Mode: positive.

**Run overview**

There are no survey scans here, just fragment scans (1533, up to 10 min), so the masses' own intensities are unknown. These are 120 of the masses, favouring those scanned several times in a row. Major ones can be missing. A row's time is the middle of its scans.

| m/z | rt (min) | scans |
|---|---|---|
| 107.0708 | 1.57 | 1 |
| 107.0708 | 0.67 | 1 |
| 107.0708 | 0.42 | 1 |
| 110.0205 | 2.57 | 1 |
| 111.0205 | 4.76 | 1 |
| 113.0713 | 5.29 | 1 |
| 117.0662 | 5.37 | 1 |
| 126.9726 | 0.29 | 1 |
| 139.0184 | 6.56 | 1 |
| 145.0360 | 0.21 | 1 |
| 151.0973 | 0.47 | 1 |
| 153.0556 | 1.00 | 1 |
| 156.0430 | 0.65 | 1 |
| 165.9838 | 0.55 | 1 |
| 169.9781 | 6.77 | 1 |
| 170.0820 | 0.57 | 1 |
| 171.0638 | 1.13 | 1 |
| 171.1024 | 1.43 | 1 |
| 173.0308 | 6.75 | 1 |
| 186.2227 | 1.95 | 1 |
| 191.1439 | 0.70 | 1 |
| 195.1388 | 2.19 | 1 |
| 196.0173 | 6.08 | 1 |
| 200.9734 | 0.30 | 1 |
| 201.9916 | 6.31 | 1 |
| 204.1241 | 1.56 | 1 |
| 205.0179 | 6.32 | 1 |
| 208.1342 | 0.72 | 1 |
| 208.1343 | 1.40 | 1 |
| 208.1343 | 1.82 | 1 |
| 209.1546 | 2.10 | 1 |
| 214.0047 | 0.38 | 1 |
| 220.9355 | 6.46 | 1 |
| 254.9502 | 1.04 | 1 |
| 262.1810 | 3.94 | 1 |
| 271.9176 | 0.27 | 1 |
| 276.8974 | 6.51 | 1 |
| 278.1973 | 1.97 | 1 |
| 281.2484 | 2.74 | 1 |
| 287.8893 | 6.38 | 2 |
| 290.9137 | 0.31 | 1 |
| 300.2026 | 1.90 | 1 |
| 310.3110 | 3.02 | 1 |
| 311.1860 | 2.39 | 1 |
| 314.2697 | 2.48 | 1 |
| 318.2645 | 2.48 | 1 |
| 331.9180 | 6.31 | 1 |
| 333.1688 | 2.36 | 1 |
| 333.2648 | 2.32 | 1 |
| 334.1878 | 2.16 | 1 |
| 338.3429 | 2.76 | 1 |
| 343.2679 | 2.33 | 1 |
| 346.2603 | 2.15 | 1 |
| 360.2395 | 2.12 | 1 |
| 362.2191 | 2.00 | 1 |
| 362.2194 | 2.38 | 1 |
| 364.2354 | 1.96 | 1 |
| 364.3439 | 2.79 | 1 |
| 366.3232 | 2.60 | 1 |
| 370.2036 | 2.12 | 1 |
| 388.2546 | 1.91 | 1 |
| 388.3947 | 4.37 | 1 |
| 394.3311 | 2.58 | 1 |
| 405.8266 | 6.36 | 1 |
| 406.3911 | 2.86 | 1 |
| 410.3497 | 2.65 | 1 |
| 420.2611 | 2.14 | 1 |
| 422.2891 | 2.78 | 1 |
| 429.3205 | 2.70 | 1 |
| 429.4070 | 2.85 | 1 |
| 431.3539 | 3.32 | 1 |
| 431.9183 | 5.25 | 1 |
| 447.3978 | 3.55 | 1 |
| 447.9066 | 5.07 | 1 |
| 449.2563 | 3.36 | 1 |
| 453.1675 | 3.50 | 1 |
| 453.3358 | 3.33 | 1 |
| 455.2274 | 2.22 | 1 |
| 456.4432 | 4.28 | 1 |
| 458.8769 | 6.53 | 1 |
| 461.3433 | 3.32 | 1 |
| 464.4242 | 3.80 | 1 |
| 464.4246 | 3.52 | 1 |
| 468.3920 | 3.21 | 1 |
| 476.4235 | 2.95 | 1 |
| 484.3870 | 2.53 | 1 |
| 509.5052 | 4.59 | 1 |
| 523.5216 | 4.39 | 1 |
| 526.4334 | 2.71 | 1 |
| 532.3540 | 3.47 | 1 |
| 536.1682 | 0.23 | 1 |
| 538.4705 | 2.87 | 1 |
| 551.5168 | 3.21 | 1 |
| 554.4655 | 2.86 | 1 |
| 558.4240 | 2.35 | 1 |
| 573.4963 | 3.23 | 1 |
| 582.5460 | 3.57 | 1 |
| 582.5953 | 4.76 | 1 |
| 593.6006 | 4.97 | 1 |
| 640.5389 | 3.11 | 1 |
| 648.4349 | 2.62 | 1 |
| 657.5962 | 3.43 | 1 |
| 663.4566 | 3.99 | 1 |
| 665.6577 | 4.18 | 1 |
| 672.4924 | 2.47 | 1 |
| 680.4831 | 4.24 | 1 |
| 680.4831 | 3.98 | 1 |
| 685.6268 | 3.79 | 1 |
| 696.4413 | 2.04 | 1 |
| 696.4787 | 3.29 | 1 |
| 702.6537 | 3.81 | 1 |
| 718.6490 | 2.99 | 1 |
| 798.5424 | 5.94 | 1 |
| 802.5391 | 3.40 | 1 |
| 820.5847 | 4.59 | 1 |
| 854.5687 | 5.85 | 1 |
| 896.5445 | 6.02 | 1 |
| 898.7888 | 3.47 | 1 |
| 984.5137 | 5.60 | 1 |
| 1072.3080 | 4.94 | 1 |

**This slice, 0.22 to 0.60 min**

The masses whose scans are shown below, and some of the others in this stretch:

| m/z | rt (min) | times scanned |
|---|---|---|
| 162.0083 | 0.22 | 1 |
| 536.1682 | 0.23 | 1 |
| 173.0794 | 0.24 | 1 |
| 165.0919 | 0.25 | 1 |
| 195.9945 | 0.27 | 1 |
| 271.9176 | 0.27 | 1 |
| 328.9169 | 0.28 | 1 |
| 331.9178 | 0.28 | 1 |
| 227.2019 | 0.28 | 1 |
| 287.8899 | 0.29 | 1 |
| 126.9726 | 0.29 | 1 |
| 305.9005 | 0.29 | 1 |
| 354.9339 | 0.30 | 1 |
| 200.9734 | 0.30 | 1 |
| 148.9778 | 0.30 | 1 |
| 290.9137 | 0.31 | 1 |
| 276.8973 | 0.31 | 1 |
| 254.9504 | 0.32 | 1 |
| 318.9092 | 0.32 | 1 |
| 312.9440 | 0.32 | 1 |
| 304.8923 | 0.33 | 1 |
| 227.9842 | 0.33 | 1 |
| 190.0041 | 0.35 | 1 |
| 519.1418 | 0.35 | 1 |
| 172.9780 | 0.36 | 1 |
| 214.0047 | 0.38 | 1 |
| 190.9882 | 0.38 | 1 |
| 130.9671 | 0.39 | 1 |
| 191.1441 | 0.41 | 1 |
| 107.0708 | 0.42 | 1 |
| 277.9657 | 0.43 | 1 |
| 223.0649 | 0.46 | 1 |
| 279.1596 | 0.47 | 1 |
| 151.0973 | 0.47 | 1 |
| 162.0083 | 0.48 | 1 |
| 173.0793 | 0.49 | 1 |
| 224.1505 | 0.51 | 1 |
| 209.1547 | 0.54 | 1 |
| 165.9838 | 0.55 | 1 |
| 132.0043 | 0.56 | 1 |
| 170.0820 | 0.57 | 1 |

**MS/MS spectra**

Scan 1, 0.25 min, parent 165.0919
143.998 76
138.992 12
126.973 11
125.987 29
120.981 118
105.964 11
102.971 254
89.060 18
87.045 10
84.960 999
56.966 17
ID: Best ion formula, uncertain: C10H13O2+. The call may need more than this one scan. Some main peaks are unassigned, so the spectrum may be mixed.

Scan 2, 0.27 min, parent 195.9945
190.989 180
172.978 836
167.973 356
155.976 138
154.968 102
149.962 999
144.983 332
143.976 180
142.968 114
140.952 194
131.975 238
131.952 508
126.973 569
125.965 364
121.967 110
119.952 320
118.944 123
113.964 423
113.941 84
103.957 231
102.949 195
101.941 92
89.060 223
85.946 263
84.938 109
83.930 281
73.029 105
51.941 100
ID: Likely inorganic or metal-containing ion.

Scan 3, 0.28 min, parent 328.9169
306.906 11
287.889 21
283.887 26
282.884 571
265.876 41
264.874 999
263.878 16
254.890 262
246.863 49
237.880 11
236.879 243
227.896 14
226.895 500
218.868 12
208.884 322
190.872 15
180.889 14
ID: Likely inorganic or metal-containing ion.

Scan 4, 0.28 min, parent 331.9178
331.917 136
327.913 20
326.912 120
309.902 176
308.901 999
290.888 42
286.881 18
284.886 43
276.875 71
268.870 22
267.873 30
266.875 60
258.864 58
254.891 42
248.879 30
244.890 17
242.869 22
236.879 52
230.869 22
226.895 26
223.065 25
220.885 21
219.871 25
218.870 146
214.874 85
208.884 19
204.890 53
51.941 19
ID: Likely inorganic or metal-containing ion.

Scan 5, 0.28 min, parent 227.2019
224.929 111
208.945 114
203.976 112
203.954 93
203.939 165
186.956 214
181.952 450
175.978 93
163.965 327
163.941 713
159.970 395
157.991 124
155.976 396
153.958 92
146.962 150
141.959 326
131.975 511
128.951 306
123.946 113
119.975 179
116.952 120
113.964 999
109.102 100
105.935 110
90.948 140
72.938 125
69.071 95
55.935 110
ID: Best ion formula, uncertain: C14H27O2+. May be an in-source fragment. Some main peaks are unassigned, so the spectrum may be mixed.

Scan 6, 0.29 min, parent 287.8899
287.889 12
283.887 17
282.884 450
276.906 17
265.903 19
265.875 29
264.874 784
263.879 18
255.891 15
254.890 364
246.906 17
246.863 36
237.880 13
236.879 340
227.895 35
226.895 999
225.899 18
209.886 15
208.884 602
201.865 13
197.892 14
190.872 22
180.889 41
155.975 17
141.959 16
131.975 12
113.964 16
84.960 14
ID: Likely inorganic or metal-containing ion.

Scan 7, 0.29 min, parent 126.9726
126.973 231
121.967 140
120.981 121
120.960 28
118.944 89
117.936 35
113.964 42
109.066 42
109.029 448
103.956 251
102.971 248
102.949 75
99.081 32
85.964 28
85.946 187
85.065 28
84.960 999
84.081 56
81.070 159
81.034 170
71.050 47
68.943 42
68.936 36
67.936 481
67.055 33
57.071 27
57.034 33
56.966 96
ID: Reads as chromium adduct ion (CrC2H5NO2+).

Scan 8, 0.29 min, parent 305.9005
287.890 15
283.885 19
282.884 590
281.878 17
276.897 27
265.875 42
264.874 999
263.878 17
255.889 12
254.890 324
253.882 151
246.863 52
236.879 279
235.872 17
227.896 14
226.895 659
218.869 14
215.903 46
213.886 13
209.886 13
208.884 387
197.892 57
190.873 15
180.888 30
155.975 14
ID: Likely inorganic or metal-containing ion.

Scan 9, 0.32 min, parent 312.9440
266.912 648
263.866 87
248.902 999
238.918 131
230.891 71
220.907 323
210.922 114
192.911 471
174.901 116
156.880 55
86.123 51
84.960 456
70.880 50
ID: Likely inorganic or metal-containing ion.

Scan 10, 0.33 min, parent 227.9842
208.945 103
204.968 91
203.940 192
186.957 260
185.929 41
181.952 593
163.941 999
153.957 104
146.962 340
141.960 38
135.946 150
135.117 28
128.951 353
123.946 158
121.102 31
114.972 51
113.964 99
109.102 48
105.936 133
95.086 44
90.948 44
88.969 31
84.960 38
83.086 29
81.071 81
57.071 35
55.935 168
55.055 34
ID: Likely inorganic or metal-containing ion.

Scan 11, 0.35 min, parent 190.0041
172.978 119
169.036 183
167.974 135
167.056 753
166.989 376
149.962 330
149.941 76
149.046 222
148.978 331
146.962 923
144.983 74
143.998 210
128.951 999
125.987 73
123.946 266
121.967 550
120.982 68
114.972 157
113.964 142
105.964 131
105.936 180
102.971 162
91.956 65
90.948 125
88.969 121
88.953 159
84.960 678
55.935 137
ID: Likely inorganic or metal-containing ion.

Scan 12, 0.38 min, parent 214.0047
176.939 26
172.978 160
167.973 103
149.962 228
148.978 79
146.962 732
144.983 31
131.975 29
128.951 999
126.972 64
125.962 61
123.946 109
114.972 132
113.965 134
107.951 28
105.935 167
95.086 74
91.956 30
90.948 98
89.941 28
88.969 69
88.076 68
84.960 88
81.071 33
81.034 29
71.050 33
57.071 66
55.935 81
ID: Likely inorganic or metal-containing ion.

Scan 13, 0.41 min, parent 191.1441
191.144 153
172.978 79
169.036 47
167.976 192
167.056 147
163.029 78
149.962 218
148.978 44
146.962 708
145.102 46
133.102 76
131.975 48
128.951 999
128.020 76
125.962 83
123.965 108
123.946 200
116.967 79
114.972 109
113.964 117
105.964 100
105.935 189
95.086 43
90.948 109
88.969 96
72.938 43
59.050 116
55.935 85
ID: Small ions: 133.102 C10H13+, 59.050 C3H7O+.

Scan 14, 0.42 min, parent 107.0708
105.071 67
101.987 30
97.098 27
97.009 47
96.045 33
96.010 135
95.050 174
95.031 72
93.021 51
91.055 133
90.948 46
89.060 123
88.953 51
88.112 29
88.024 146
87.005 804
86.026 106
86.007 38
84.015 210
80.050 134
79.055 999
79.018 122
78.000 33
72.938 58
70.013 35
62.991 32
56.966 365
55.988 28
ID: Ion C4H11O3+, likely [M+H]+ of C4H10O3; structure open. Some main peaks are unassigned, so the spectrum may be mixed.

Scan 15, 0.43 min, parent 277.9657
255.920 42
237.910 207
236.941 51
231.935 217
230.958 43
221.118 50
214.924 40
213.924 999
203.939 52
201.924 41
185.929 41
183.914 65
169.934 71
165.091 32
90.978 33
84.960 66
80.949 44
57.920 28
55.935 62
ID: Likely inorganic or metal-containing ion.

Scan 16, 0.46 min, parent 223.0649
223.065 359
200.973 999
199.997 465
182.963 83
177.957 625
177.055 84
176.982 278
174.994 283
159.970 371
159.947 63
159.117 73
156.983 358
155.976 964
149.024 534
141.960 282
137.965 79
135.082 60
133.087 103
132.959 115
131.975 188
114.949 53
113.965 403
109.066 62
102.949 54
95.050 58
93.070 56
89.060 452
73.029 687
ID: Small ions: 135.082 C9H11O+, 133.087 C6H13O3+, 109.066 C7H9O+, 95.050 C6H7O+, 93.070 C7H9+, 89.060 C4H9O2+, 73.029 C3H5O2+. Often a marker: 89.060 (polyethylene glycol unit); isomers are possible.

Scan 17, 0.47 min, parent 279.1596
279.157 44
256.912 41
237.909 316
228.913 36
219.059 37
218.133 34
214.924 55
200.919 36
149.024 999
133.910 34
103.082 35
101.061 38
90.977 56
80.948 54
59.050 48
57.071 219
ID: Likely Diisobutyl phthalate, CC(C)COC(=O)c1ccccc1C(=O)OCC(C)C or a close isomer (C16H22O4, [M+H]+). Likely class: Benzene and substituted derivatives.
Assigned peaks:
279.157: precursor
149.024: C8H5O3+
59.050: C3H7O+
57.071: C4H9+

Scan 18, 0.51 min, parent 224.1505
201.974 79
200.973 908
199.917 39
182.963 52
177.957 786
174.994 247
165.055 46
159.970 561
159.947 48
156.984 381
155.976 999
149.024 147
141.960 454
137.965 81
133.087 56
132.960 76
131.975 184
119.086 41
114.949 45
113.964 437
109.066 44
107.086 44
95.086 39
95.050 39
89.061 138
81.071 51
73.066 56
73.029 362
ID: Likely inorganic or metal-containing ion.

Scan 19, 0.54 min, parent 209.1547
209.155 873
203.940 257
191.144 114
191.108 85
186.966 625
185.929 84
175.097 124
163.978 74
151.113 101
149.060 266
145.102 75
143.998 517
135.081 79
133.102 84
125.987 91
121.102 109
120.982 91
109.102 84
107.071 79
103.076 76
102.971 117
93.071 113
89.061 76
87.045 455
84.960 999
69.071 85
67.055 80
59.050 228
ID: Best ion formula, uncertain: C13H21O2+. Some main peaks are unassigned, so the spectrum may be mixed.

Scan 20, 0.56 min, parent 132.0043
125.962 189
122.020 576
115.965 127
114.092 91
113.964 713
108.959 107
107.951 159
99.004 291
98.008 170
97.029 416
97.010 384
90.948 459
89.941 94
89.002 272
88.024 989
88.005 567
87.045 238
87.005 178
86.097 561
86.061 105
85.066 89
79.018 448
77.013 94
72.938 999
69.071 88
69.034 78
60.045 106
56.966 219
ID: Small ions: 79.018 C5H3O+.

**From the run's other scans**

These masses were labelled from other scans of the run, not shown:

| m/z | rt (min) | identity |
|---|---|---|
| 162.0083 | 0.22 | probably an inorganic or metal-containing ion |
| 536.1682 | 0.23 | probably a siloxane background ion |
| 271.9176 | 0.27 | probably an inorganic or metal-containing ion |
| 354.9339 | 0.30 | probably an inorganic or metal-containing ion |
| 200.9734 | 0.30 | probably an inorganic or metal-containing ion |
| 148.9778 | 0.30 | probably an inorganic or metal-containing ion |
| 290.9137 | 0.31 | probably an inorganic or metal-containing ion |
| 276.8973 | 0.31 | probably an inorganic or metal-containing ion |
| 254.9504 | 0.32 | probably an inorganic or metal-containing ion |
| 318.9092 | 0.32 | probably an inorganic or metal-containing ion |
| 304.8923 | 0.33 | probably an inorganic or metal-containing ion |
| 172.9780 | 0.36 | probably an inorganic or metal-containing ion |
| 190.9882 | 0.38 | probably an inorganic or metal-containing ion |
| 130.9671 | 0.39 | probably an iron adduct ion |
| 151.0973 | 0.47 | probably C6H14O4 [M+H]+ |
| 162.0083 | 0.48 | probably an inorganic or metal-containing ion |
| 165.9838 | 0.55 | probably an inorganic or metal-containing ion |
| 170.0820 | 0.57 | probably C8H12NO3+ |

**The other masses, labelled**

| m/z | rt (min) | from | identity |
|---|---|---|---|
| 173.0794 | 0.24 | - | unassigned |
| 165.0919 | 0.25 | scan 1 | tentatively C10H13O2+ (the spectrum may be mixed) |
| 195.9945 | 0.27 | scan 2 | probably an inorganic or metal-containing ion |
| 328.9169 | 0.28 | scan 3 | probably an inorganic or metal-containing ion |
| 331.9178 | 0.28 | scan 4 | probably an inorganic or metal-containing ion |
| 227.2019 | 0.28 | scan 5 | tentatively C14H27O2+ (the spectrum may be mixed) |
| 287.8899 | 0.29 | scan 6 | probably an inorganic or metal-containing ion |
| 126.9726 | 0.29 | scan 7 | probably a chromium adduct ion |
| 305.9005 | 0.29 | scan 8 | probably an inorganic or metal-containing ion |
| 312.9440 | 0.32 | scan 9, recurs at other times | probably an inorganic or metal-containing ion (perhaps background, or a peak's tail) |
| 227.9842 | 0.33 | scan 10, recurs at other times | probably an inorganic or metal-containing ion (perhaps background, or a peak's tail) |
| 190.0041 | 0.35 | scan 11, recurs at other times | probably an inorganic or metal-containing ion (perhaps background, or a peak's tail) |
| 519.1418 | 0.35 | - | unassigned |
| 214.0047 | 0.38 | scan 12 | probably an inorganic or metal-containing ion |
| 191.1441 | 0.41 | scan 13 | unassigned |
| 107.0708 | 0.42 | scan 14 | probably C4H10O3 [M+H]+ (the spectrum may be mixed) |
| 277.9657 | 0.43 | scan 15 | probably an inorganic or metal-containing ion |
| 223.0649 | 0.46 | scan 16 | unassigned |
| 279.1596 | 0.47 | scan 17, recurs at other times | likely Diisobutyl phthalate or an isomer, C16H22O4 [M+H]+, usually a lab contaminant (perhaps background, or a peak's tail) |
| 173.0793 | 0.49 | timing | probably [M+Na]+ of the molecule that gives 151.0973 (C6H14O4) |
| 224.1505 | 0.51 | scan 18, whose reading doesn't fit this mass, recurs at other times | unassigned (perhaps background, or a peak's tail) |
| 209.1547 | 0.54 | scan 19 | tentatively C13H21O2+ (the spectrum may be mixed) |
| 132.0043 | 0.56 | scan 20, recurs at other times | unassigned (perhaps background, or a peak's tail) |

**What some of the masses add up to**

- At 0.47 min, 2 masses probably come from one molecule, C6H14O4: 151.0973 [M+H]+ and 173.0793 [M+Na]+.